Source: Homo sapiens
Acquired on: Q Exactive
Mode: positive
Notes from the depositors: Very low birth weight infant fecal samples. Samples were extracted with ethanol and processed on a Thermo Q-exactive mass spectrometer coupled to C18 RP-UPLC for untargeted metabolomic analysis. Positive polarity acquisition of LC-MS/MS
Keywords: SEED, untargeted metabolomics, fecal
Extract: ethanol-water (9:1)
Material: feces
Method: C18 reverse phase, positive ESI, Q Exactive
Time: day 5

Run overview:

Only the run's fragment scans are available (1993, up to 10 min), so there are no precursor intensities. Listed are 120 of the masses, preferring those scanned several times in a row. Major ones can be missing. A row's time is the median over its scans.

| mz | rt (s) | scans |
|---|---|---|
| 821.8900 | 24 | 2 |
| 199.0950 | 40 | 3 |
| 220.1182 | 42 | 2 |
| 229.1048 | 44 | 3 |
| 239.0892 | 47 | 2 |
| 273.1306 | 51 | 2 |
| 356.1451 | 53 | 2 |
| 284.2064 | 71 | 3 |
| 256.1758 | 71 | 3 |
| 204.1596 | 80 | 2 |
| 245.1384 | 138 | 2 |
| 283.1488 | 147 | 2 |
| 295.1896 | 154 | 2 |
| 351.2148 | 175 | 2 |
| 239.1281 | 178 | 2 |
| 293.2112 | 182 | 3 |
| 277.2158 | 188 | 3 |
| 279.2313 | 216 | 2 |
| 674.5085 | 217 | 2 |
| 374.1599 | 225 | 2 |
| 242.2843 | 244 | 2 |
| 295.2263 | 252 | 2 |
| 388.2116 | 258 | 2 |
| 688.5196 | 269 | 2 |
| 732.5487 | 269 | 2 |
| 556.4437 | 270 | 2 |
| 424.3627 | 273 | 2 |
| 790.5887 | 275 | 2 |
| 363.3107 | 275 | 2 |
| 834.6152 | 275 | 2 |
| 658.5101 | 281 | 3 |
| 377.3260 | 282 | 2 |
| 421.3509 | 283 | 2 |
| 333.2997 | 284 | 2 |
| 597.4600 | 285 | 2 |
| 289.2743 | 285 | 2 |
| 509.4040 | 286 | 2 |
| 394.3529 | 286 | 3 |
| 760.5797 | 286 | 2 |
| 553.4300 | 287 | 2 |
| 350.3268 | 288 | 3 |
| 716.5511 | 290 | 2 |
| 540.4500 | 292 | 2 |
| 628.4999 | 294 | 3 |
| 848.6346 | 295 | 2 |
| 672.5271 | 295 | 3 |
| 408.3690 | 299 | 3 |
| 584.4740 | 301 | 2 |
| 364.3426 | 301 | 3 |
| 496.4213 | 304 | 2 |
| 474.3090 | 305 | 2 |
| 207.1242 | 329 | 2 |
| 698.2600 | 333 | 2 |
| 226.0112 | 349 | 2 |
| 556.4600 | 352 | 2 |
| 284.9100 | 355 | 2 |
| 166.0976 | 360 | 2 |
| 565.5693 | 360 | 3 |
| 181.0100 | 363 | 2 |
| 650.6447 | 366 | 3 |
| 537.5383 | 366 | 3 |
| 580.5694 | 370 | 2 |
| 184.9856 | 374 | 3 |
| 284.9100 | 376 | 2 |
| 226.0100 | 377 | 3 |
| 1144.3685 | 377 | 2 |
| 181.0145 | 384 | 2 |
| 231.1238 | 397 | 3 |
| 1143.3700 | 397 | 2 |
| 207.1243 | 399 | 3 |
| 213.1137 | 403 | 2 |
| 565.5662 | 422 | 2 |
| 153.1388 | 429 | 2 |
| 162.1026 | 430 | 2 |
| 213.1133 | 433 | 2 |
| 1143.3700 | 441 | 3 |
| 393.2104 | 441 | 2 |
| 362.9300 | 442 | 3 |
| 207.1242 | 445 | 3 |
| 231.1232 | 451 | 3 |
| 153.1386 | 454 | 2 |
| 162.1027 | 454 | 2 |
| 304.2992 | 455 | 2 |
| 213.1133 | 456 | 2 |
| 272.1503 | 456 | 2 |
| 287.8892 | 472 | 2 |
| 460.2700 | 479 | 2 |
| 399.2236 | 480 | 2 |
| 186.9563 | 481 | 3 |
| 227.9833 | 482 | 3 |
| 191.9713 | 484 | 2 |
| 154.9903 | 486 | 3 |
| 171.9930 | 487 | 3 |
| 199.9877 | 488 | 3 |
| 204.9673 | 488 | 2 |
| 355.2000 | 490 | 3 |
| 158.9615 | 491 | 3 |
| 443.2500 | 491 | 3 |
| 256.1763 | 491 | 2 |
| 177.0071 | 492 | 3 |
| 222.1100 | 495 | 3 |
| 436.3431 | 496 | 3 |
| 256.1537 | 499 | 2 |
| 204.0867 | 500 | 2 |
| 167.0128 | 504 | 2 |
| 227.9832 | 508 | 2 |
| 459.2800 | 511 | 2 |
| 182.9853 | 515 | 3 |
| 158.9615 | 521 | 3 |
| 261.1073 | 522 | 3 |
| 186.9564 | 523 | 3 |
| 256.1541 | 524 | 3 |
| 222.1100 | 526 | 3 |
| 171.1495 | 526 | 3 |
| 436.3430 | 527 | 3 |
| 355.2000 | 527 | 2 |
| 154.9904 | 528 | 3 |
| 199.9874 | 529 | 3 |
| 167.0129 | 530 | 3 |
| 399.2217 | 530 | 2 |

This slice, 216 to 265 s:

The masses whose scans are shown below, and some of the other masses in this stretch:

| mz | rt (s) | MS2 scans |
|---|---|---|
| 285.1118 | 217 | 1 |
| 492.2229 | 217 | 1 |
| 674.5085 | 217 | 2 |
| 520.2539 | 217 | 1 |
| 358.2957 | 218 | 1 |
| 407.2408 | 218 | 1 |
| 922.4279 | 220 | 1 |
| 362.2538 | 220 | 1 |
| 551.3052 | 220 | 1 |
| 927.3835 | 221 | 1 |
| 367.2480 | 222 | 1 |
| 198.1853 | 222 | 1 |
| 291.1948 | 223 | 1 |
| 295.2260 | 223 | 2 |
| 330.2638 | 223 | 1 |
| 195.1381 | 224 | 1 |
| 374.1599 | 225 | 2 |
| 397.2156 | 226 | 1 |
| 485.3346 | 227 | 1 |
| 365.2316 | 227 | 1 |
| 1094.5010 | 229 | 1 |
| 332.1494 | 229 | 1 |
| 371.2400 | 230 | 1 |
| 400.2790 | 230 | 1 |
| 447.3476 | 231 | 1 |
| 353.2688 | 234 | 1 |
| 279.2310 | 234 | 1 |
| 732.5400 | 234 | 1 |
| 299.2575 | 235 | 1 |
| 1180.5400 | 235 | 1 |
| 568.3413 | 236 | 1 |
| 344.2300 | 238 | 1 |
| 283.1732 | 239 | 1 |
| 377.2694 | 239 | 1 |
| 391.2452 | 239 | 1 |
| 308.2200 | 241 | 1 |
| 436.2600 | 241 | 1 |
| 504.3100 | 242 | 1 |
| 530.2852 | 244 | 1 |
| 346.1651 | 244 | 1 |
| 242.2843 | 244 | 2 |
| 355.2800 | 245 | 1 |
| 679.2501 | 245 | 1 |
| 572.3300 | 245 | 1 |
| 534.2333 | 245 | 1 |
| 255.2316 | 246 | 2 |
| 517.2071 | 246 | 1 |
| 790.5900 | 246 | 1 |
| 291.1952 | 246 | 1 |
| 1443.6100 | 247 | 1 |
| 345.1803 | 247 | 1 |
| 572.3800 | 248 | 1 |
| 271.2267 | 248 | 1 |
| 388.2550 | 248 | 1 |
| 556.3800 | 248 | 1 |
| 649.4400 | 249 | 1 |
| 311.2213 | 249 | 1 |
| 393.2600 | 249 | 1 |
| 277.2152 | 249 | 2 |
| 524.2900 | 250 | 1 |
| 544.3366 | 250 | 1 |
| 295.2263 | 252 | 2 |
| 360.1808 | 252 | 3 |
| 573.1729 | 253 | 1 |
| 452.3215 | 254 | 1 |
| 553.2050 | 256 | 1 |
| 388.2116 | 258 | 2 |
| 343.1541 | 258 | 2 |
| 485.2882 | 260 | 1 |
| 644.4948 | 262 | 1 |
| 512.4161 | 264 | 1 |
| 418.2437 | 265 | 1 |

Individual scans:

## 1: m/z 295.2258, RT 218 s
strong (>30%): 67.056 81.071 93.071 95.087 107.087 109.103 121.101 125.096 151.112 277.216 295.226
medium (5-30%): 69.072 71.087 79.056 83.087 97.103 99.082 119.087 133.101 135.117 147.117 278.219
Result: Ion formula C18H31O3+; adduct and structure open. This scan alone may not settle the call. Much of the strong signal is not assigned to this ion.

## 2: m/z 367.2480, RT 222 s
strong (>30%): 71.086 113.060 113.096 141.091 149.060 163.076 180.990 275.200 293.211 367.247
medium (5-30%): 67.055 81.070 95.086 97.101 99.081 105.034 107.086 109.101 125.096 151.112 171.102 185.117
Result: Ion C21H35O5+, likely [M+H]+ of C21H34O5; structure open. This scan alone may not settle the call.
Fragment ions: 67.055 = C5H7+ | 71.086 = C5H11+ | 81.070 = C6H9+ | 95.086 = C7H11+ | 97.101 = C7H13+ | 99.081 = C6H11O+ | 105.034 = C7H5O+ | 107.086 = C8H11+ | 109.101 = C8H13+ | 113.060 = C6H9O2+ | 113.096 = C7H13O+ | 125.096 = C8H13O+ | 141.091 = C8H13O2+ | 149.060 = C9H9O2+ | 151.112 = C10H15O+ | 163.076 = C10H11O2+ | 171.102 = C9H15O3+ loss of C12H20O2 | 185.117 = C10H17O3+ loss of C11H18O2 | 275.200 = C18H27O2+ loss of C3H8O3 | 293.211 = C18H29O3+ loss of C3H6O2 | 367.247 = C21H35O5+ precursor

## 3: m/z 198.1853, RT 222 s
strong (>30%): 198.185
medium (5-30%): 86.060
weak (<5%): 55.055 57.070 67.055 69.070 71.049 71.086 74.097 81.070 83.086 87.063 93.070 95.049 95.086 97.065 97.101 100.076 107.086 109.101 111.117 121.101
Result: Ion C12H24NO+, likely [M+H]+ of C12H23NO; structure open.
Fragment ions: 55.055 = C4H7+ loss of C8H17NO | 57.070 = C4H9+ loss of C8H15NO | 67.055 = C5H7+ loss of C7H17NO | 69.070 = C5H9+ loss of C7H15NO | 71.049 = C4H7O+ loss of C8H17N | 71.086 = C5H11+ loss of C7H13NO | 74.097 = C4H12N+ loss of C8H12O | 81.070 = C6H9+ loss of C6H15NO | 83.086 = C6H11+ loss of C6H13NO | 86.060 = C4H8NO+ loss of C8H16 | 93.070 = C7H9+ | 95.049 = C6H7O+ | 95.086 = C7H11+ loss of C5H13NO | 97.101 = C7H13+ loss of C5H11NO | 100.076 = C5H10NO+ loss of C7H14 | 107.086 = C8H11+ | 109.101 = C8H13+ loss of C4H11NO | 111.117 = C8H15+ loss of C4H9NO | 121.101 = C9H13+ | 198.185 = C12H24NO+ precursor

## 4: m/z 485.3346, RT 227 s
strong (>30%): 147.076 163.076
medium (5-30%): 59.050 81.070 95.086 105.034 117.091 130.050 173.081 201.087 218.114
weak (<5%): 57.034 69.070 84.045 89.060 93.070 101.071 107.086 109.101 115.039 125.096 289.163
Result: Fragments with one fitting formula: 147.076 C5H11N2O3+, 130.050 C5H8NO3+, 95.086 C7H11+, 81.070 C6H9+, 59.050 C3H7O+.

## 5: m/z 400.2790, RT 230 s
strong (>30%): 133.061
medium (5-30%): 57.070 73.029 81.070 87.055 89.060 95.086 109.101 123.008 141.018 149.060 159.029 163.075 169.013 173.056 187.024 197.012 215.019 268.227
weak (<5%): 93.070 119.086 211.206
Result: Ion C20H38N3O5+, likely [M+H]+ of C20H37N3O5; structure open. Class: Carboxylic acids and derivatives.
Fragment ions: 57.070 = C4H9+ | 73.029 = C3H5O2+ | 81.070 = C6H9+ | 87.055 = C3H7N2O+ | 93.070 = C7H9+ | 95.086 = C7H11+ | 109.101 = C8H13+ | 119.086 = C9H11+ | 133.061 = C4H9N2O3+ | 141.018 = C6H5O4+ | 149.060 = C9H9O2+ | 159.029 = C6H7O5+ | 163.075 = C10H11O2+ | 169.013 = C7H5O5+ | 173.056 = C6H9N2O4+ | 211.206 = C14H27O+ loss of C6H11N3O4 | 268.227 = C16H30NO2+ loss of C4H8N2O3
Chance of each structure for C20H37N3O5 [M+H]+: CCCCCCCCCCCCCC(=O)NCC(=O)NC(CC(N)=O)C(=O)O: 44% | not listed: 56%

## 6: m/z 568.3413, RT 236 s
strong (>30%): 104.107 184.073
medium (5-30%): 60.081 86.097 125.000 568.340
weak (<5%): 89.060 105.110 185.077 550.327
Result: Level 3: LPC 22:6 | C30H50NO7P | [M+H]+.
Fragment ions: 60.081 = C3H10N+ | 86.097 = C5H12N+ | 104.107 = C5H14NO+ | 125.000 = C2H6O4P+ | 184.073 = C5H15NO4P+ | 568.340 = C30H51NO7P+ precursor

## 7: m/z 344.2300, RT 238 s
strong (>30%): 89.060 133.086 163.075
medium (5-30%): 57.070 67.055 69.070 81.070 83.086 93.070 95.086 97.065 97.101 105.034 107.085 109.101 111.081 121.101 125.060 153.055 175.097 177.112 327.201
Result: [M+NH4]+ of C14H30O8, probably heptaethylene glycol, OCCOCCOCCOCCOCCOCCOCCO. This scan alone may not settle the call.
Fragment ions: 57.070 = C4H9+ | 67.055 = C5H7+ | 69.070 = C5H9+ | 81.070 = C6H9+ | 83.086 = C6H11+ | 89.060 = C4H9O2+ | 93.070 = C7H9+ | 95.086 = C7H11+ | 97.065 = C6H9O+ | 97.101 = C7H13+ | 105.034 = C7H5O+ | 107.085 = C8H11+ | 109.101 = C8H13+ | 111.081 = C7H11O+ | 121.101 = C9H13+ | 125.060 = C7H9O2+ | 133.086 = C6H13O3+ | 153.055 = C8H9O3+ | 163.075 = C10H11O2+ | 175.097 = C8H15O4+ | 177.112 = C8H17O4+ | 327.201 = C14H31O8+ loss of NH3
Chance of each structure for C14H30O8 [M+NH4]+: heptaethylene glycol, OCCOCCOCCOCCOCCOCCOCCO: 73% | not listed: 27%

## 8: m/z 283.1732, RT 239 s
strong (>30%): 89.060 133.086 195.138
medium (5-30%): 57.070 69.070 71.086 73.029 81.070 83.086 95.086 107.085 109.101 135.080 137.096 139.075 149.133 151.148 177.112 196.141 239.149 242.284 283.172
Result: Ion formula C12H27O7+; adduct and structure open. Class: Organooxygen compounds. May be an in-source fragment.
Fragment ions: 57.070 = C4H9+ | 69.070 = C5H9+ | 71.086 = C5H11+ | 73.029 = C3H5O2+ | 81.070 = C6H9+ | 83.086 = C6H11+ | 89.060 = C4H9O2+ loss of C8H18O5 | 95.086 = C7H11+ | 107.085 = C8H11+ | 109.101 = C8H13+ | 133.086 = C6H13O3+ loss of C6H14O4 | 135.080 = C9H11O+ | 137.096 = C9H13O+ | 139.075 = C8H11O2+ | 149.133 = C11H17+ | 151.148 = C11H19+ | 177.112 = C8H17O4+ loss of C4H10O3 | 239.149 = C10H23O6+ loss of C2H4O | 283.172 = C12H27O7+ precursor

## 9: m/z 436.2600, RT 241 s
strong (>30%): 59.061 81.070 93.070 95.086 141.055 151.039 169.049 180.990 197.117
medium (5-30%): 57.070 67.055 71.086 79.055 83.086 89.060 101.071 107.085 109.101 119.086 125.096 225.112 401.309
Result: Fragments with one fitting formula: 119.086 C9H11+, 109.101 C8H13+, 107.085 C8H11+, 101.071 C4H9N2O+, 95.086 C7H11+, 93.070 C7H9+, 89.060 C4H9O2+, 83.086 C6H11+, 81.070 C6H9+, 79.055 C6H7+, 71.086 C5H11+, 67.055 C5H7+, 59.061 C2H7N2+, 57.070 C4H9+.

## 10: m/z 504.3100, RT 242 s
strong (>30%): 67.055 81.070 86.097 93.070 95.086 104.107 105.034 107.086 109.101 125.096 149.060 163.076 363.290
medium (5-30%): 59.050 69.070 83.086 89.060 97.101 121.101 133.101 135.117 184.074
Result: Precursor ion composition C25H47NO7P+; no structure assigned.
Fragment ions: 59.050 = C3H7O+ | 67.055 = C5H7+ | 69.070 = C5H9+ | 81.070 = C6H9+ | 83.086 = C6H11+ | 86.097 = C5H12N+ | 93.070 = C7H9+ | 95.086 = C7H11+ | 97.101 = C7H13+ | 104.107 = C5H14NO+ | 105.034 = C7H5O+ | 107.086 = C8H11+ | 109.101 = C8H13+ | 121.101 = C9H13+ | 125.096 = C8H13O+ | 133.101 = C10H13+ | 135.117 = C10H15+ | 149.060 = C9H9O2+ | 163.076 = C10H11O2+ | 184.074 = C5H15NO4P+ | 363.290 = C23H39O3+ loss of C2H8NO4P

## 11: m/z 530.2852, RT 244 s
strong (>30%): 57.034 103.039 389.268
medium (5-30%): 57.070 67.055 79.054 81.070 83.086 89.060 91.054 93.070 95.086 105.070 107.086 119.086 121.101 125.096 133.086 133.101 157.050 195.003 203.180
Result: Ion formula C26H45NO8P+; adduct and structure open. Class: Glycerophospholipids.
Fragment ions: 57.034 = C3H5O+ | 57.070 = C4H9+ | 67.055 = C5H7+ | 79.054 = C6H7+ | 81.070 = C6H9+ | 83.086 = C6H11+ | 89.060 = C4H9O2+ | 91.054 = C7H7+ | 93.070 = C7H9+ | 95.086 = C7H11+ | 103.039 = C4H7O3+ | 105.070 = C8H9+ | 107.086 = C8H11+ | 119.086 = C9H11+ | 121.101 = C9H13+ | 125.096 = C8H13O+ | 133.086 = C6H13O3+ | 133.101 = C10H13+ | 157.050 = C7H9O4+ | 203.180 = C15H23+ | 389.268 = C24H37O4+ loss of C2H8NO4P

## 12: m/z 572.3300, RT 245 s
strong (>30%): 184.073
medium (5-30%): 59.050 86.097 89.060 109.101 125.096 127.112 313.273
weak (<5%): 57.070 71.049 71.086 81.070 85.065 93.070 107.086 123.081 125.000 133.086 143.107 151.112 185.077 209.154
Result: Fragments with one fitting formula: 109.101 C8H13+, 89.060 C4H9O2+, 86.097 C5H12N+, 59.050 C3H7O+.

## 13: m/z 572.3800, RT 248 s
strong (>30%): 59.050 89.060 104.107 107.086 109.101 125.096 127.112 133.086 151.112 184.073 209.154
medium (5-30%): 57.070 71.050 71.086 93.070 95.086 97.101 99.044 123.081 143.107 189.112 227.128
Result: Fragments with one fitting formula: 109.101 C8H13+, 107.086 C8H11+, 104.107 C5H14NO+, 97.101 C7H13+, 95.086 C7H11+, 93.070 C7H9+, 89.060 C4H9O2+, 71.086 C5H11+, 71.050 C4H7O+, 59.050 C3H7O+, 57.070 C4H9+.

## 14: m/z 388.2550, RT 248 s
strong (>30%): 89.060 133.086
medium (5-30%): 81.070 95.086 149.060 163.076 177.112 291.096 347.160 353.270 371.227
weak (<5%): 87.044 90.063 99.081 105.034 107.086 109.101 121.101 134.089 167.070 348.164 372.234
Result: [M+NH4]+ of C16H34O9; probably Octaethylene glycol, OCCOCCOCCOCCOCCOCCOCCOCCO or a near isomer. Class: Organooxygen compounds.
Fragment ions: 81.070 = C6H9+ | 89.060 = C4H9O2+ | 95.086 = C7H11+ | 109.101 = C8H13+ | 133.086 = C6H13O3+ | 149.060 = C9H9O2+ | 163.076 = C10H11O2+ | 167.070 = C9H11O3+ | 177.112 = C8H17O4+ | 371.227 = C16H35O9+ loss of NH3
Chance of each structure for C16H34O9 [M+NH4]+: Octaethylene glycol, OCCOCCOCCOCCOCCOCCOCCOCCO: 48% | not listed: 52%

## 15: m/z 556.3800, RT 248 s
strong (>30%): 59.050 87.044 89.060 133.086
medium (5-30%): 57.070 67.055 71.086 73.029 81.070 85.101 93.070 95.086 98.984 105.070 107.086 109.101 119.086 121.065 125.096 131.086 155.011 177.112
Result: Fragments with one fitting formula: 131.086 C10H11+, 119.086 C9H11+, 109.101 C8H13+, 107.086 C8H11+, 105.070 C8H9+, 95.086 C7H11+, 93.070 C7H9+, 89.060 C4H9O2+, 87.044 C4H7O2+, 85.101 C6H13+, 81.070 C6H9+, 73.029 C3H5O2+, 71.086 C5H11+, 67.055 C5H7+, 59.050 C3H7O+, 57.070 C4H9+.

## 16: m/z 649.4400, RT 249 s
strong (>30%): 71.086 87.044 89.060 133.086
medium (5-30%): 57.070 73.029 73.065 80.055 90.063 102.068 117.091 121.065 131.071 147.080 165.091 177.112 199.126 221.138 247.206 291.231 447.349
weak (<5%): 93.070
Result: Fragments with one fitting formula: 89.060 C4H9O2+, 87.044 C4H7O2+, 73.065 C4H9O+, 73.029 C3H5O2+, 71.086 C5H11+, 57.070 C4H9+.

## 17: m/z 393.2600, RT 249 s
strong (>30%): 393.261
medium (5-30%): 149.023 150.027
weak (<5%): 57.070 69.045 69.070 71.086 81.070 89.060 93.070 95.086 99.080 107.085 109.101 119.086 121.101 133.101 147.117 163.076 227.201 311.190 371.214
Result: Ion C21H38NaO5+, likely [M+Na]+ of C21H38O5; structure open. This scan alone may not settle the call.
Fragment ions: 57.070 = C4H9+ | 69.070 = C5H9+ | 71.086 = C5H11+ | 81.070 = C6H9+ | 93.070 = C7H9+ | 95.086 = C7H11+ | 99.080 = C6H11O+ | 107.085 = C8H11+ | 109.101 = C8H13+ | 119.086 = C9H11+ | 121.101 = C9H13+ | 133.101 = C10H13+ | 147.117 = C11H15+ | 163.076 = C10H11O2+ | 227.201 = C14H27O2+ loss of C7H11NaO3 | 393.261 = C21H38NaO5+ precursor

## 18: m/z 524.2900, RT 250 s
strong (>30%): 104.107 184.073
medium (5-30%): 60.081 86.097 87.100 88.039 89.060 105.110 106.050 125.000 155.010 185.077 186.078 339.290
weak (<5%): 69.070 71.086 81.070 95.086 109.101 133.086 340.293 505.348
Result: Fragments with one fitting formula: 106.050 C3H8NO3+, 104.107 C5H14NO+, 89.060 C4H9O2+, 88.039 C3H6NO2+, 86.097 C5H12N+, 60.081 C3H10N+.

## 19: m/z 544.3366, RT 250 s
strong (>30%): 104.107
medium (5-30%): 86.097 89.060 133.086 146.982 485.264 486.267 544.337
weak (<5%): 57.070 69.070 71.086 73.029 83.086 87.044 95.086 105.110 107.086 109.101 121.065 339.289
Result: Tentative: LPC 18:1 (C26H52NO7P, [M+Na]+). Belongs to lysophosphatidylcholine.
Fragment ions: 83.086 = C6H11+ | 86.097 = C5H12N+ | 95.086 = C7H11+ | 104.107 = C5H14NO+ | 109.101 = C8H13+ | 146.982 = C2H5NaO4P+ | 485.264 = C23H43NaO7P+ loss of C3H9N | 544.337 = C26H52NNaO7P+ precursor

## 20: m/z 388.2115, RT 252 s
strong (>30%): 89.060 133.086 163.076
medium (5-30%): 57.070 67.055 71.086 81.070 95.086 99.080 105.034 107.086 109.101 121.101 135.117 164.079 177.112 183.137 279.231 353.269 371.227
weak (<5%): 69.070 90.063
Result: Ion formula C22H30NO5+; adduct and structure open. This scan alone may not settle the call.
Fragment ions: 57.070 = C4H9+ | 67.055 = C5H7+ | 69.070 = C5H9+ | 71.086 = C5H11+ | 81.070 = C6H9+ | 95.086 = C7H11+ | 99.080 = C6H11O+ | 105.034 = C7H5O+ | 107.086 = C8H11+ | 109.101 = C8H13+ | 121.101 = C9H13+ | 135.117 = C10H15+ | 163.076 = C10H11O2+ | 183.137 = C11H19O2+

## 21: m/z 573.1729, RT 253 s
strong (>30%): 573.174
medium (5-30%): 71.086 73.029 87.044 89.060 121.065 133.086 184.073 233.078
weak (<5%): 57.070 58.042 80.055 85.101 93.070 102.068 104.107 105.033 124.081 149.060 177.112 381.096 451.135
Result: Tentative formulas, best first: C30H30NaO10+, score 0.19. Fragments with one fitting formula: 104.107 C5H14NO+, 93.070 C7H9+, 89.060 C4H9O2+, 87.044 C4H7O2+, 85.101 C6H13+, 73.029 C3H5O2+, 71.086 C5H11+, 57.070 C4H9+.

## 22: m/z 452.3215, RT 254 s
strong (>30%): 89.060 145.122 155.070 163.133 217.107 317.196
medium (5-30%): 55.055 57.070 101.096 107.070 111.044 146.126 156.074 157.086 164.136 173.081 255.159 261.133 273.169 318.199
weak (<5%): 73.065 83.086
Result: [M+NH4]+ of C22H42O8, probably Bis[2-(2-butoxyethoxy)ethyl] hexandioate, CCCCOCCOCCOC(=O)CCCCC(=O)OCCOCCOCCCC.
Fragment ions: 55.055 = C4H7+ | 57.070 = C4H9+ | 73.065 = C4H9O+ | 83.086 = C6H11+ | 89.060 = C4H9O2+ | 101.096 = C6H13O+ | 107.070 = C4H11O3+ | 111.044 = C6H7O2+ | 145.122 = C8H17O2+ | 155.070 = C8H11O3+ | 157.086 = C8H13O3+ | 163.133 = C8H19O3+ | 173.081 = C8H13O4+ | 217.107 = C10H17O5+
Chance of each structure for C22H42O8 [M+NH4]+: Bis[2-(2-butoxyethoxy)ethyl] hexandioate, CCCCOCCOCCOC(=O)CCCCC(=O)OCCOCCOCCCC: 71% | bis[2-(2-butoxyethoxy)ethyl] 2-propylpropanedioate, CCCCOCCOCCOC(=O)C(CCC)C(=O)OCCOCCOCCCC: 3% | not listed: 26%

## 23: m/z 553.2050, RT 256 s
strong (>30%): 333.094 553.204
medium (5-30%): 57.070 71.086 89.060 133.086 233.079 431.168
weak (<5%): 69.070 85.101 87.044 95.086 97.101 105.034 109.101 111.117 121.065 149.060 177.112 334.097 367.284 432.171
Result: Best ion formula, uncertain: C28H34NaO10+. This scan alone may not settle the call.
Fragment ions: 57.070 = C4H9+ | 69.070 = C5H9+ | 71.086 = C5H11+ | 85.101 = C6H13+ | 87.044 = C4H7O2+ | 89.060 = C4H9O2+ | 95.086 = C7H11+ | 97.101 = C7H13+ | 105.034 = C7H5O+ | 109.101 = C8H13+ | 111.117 = C8H15+ | 121.065 = C8H9O+ | 133.086 = C6H13O3+ | 149.060 = C9H9O2+ | 177.112 = C8H17O4+ | 233.079 = C11H14NaO4+ | 333.094 = C15H18NaO7+ | 553.204 = C28H34NaO10+ precursor

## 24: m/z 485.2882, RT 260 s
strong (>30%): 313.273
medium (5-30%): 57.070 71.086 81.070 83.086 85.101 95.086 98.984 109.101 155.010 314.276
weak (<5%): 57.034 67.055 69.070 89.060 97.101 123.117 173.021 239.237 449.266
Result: [M+H]+ of C22H45O9P. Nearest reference: LPG 16:0; the fit is partial. Branching and the place of the chain on the backbone are not determined. (lysophosphatidylglycerol).
Fragment ions: 109.101 = C8H13+ | 155.010 = C3H8O5P+ | 173.021 = C3H10O6P+ | 239.237 = C16H31O+ | 313.273 = C19H37O3+ loss of C3H9O6P | 449.266 = C22H42O7P+ loss of 2 H2O

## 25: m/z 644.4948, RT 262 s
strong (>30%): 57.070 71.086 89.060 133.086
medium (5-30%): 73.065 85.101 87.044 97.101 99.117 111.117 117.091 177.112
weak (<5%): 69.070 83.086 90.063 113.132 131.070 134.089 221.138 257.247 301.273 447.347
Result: [M+NH4]+ of C32H66O11; a weak lead is CCCCCCCCCCCCOCCOCCOCCOCCOCCOCCOCCOCCOCCOCCO or something close to it. Class: Organooxygen compounds.
Fragment ions: 57.070 = C4H9+ | 69.070 = C5H9+ | 71.086 = C5H11+ | 73.065 = C4H9O+ | 85.101 = C6H13+ | 87.044 = C4H7O2+ | 89.060 = C4H9O2+ | 97.101 = C7H13+ | 99.117 = C7H15+ | 111.117 = C8H15+ | 117.091 = C6H13O2+ | 133.086 = C6H13O3+ | 177.112 = C8H17O4+

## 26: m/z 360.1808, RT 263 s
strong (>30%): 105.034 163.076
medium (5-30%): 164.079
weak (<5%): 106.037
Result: Tentatively Di(propylene glycol) dibenzoate, CC(COCC(C)OC(=O)c1ccccc1)OC(=O)c1ccccc1 (C20H22O5, [M+NH4]+). Class: Benzene and substituted derivatives.
Fragment ions: 105.034 = C7H5O+ | 163.076 = C10H11O2+ loss of C10H15NO3
Chance of each structure for C20H22O5 [M+NH4]+: Di(propylene glycol) dibenzoate, CC(COCC(C)OC(=O)c1ccccc1)OC(=O)c1ccccc1: 63% | 2-(2-benzoyloxypropoxy)propyl benzoate, CC(COC(=O)c1ccccc1)OCC(C)OC(=O)c1ccccc1: 14% | 2-(1-benzoyloxypropan-2-yloxy)propyl benzoate, CC(COC(=O)c1ccccc1)OC(C)COC(=O)c1ccccc1: 6% | 3-(3-benzoyloxypropoxy)propyl benzoate, O=C(OCCCOCCCOC(=O)c1ccccc1)c1ccccc1: 4% | not listed: 13%

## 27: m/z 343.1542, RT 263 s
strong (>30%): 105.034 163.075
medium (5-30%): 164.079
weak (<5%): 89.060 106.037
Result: Tentatively Di(propylene glycol) dibenzoate, CC(COCC(C)OC(=O)c1ccccc1)OC(=O)c1ccccc1 (C20H22O5, [M+H]+). Class: Benzene and substituted derivatives.
Fragment ions: 105.034 = C7H5O+ | 163.075 = C10H11O2+ loss of C10H12O3
Chance of each structure for C20H22O5 [M+H]+: Di(propylene glycol) dibenzoate, CC(COCC(C)OC(=O)c1ccccc1)OC(=O)c1ccccc1: 61% | 2-(2-benzoyloxypropoxy)propyl benzoate, CC(COC(=O)c1ccccc1)OCC(C)OC(=O)c1ccccc1: 11% | 3-(3-benzoyloxypropoxy)propyl benzoate, O=C(OCCCOCCCOC(=O)c1ccccc1)c1ccccc1: 10% | 2-(1-benzoyloxypropan-2-yloxy)propyl benzoate, CC(COC(=O)c1ccccc1)OC(C)COC(=O)c1ccccc1: 9% | not listed: 9%

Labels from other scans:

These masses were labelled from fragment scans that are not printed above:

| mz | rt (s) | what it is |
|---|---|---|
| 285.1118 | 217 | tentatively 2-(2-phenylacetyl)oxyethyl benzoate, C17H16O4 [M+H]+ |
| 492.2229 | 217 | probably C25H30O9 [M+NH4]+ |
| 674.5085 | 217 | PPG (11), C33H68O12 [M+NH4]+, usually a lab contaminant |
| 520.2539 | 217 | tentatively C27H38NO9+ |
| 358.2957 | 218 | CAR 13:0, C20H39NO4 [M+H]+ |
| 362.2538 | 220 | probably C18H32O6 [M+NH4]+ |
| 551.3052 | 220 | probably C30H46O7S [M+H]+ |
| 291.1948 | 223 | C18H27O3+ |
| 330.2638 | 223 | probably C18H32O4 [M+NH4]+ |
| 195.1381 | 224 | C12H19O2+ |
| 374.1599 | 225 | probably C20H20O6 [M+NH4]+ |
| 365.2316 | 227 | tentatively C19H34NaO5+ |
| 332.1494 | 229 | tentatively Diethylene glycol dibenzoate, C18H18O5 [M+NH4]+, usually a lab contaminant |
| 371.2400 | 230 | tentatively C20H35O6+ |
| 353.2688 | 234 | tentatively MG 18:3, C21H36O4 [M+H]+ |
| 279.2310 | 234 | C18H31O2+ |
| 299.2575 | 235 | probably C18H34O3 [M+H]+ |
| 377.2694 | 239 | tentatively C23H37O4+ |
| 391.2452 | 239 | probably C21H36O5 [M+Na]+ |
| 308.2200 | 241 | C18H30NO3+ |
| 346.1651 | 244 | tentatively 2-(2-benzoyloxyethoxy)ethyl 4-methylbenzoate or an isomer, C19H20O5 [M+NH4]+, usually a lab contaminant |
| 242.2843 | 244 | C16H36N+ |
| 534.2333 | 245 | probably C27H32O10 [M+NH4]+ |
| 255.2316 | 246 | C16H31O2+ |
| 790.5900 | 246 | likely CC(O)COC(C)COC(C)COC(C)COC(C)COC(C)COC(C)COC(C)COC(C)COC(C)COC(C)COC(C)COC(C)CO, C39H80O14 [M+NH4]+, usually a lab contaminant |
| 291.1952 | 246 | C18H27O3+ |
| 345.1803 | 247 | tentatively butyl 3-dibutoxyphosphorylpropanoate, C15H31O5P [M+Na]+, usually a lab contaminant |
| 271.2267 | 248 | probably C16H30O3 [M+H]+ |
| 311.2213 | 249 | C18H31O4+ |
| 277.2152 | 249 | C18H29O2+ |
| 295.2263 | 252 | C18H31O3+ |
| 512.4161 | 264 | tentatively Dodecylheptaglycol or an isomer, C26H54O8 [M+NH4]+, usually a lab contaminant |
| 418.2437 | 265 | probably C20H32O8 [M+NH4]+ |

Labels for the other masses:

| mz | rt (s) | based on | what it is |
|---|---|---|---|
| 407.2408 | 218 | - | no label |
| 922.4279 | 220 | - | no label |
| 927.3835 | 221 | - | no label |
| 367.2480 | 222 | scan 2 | probably C21H34O5 [M+H]+ |
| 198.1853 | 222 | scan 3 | probably C12H23NO [M+H]+ |
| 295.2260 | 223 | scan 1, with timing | probably [M+H-H2O]+ of the molecule that gives 330.2638 (C18H32O4) |
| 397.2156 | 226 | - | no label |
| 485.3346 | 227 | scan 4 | no label |
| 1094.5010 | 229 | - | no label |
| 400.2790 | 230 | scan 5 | probably C20H37N3O5 [M+H]+ |
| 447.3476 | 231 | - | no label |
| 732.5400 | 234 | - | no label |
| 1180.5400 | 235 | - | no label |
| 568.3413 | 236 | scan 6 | LPC 22:6, C30H50NO7P [M+H]+ |
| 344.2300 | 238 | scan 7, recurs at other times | likely heptaethylene glycol, C14H30O8 [M+NH4]+, usually a lab contaminant (perhaps background, or a peak's tail) |
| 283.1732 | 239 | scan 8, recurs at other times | C12H27O7+ (perhaps background, or a peak's tail) |
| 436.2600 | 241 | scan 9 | no label |
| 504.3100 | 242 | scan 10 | C25H47NO7P+ |
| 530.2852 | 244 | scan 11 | C26H45NO8P+ |
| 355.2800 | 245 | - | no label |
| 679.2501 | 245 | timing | probably [2M+Na]+ of the molecule that gives 346.1651 (tentatively 2-(2-benzoyloxyethoxy)ethyl 4-methylbenzoate or an isomer), usually a lab contaminant |
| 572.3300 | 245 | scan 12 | no label |
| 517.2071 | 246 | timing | probably [M+H]+ of the molecule that gives 534.2333 (C27H32O10) |
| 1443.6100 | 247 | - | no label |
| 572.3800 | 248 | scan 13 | no label |
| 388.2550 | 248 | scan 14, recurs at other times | likely Octaethylene glycol or an isomer, C16H34O9 [M+NH4]+, usually a lab contaminant (perhaps background, or a peak's tail) |
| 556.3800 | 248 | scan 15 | no label |
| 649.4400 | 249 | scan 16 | no label |
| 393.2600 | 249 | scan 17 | probably C21H38O5 [M+Na]+ |
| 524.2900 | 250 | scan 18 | no label |
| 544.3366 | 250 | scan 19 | tentatively LPC 18:1 or an isomer, C26H52NO7P [M+Na]+ |
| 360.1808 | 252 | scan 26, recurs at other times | tentatively Di(propylene glycol) dibenzoate, C20H22O5 [M+NH4]+, usually a lab contaminant (perhaps background, or a peak's tail) |
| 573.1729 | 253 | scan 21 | no label |
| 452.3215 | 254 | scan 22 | likely Bis[2-(2-butoxyethoxy)ethyl] hexandioate, C22H42O8 [M+NH4]+, usually a lab contaminant |
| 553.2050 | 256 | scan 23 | tentatively C28H34NaO10+ |
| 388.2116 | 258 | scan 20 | probably C22H30NO5+ |
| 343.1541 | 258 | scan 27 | tentatively Di(propylene glycol) dibenzoate, C20H22O5 [M+H]+, usually a lab contaminant |
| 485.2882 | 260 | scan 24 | tentatively LPG 16:0 or an isomer, C22H45O9P [M+H]+ |
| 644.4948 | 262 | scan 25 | tentatively CCCCCCCCCCCCOCCOCCOCCOCCOCCOCCOCCOCCOCCOCCO or an isomer, C32H66O11 [M+NH4]+, usually a lab contaminant |

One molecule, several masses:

- At 223 s, 2 masses probably come from one molecule, C18H32O4: 330.2638 [M+NH4]+ and 295.2260 [M+H-H2O]+.
- At 244 s, 2 masses probably come from one molecule, tentatively 2-(2-benzoyloxyethoxy)ethyl 4-methylbenzoate or an isomer (C19H20O5), usually a lab contaminant: 346.1651 [M+NH4]+ and 679.2501 [2M+Na]+.
- At 245 s, 2 masses probably come from one molecule, C27H32O10: 534.2333 [M+NH4]+ and 517.2071 [M+H]+.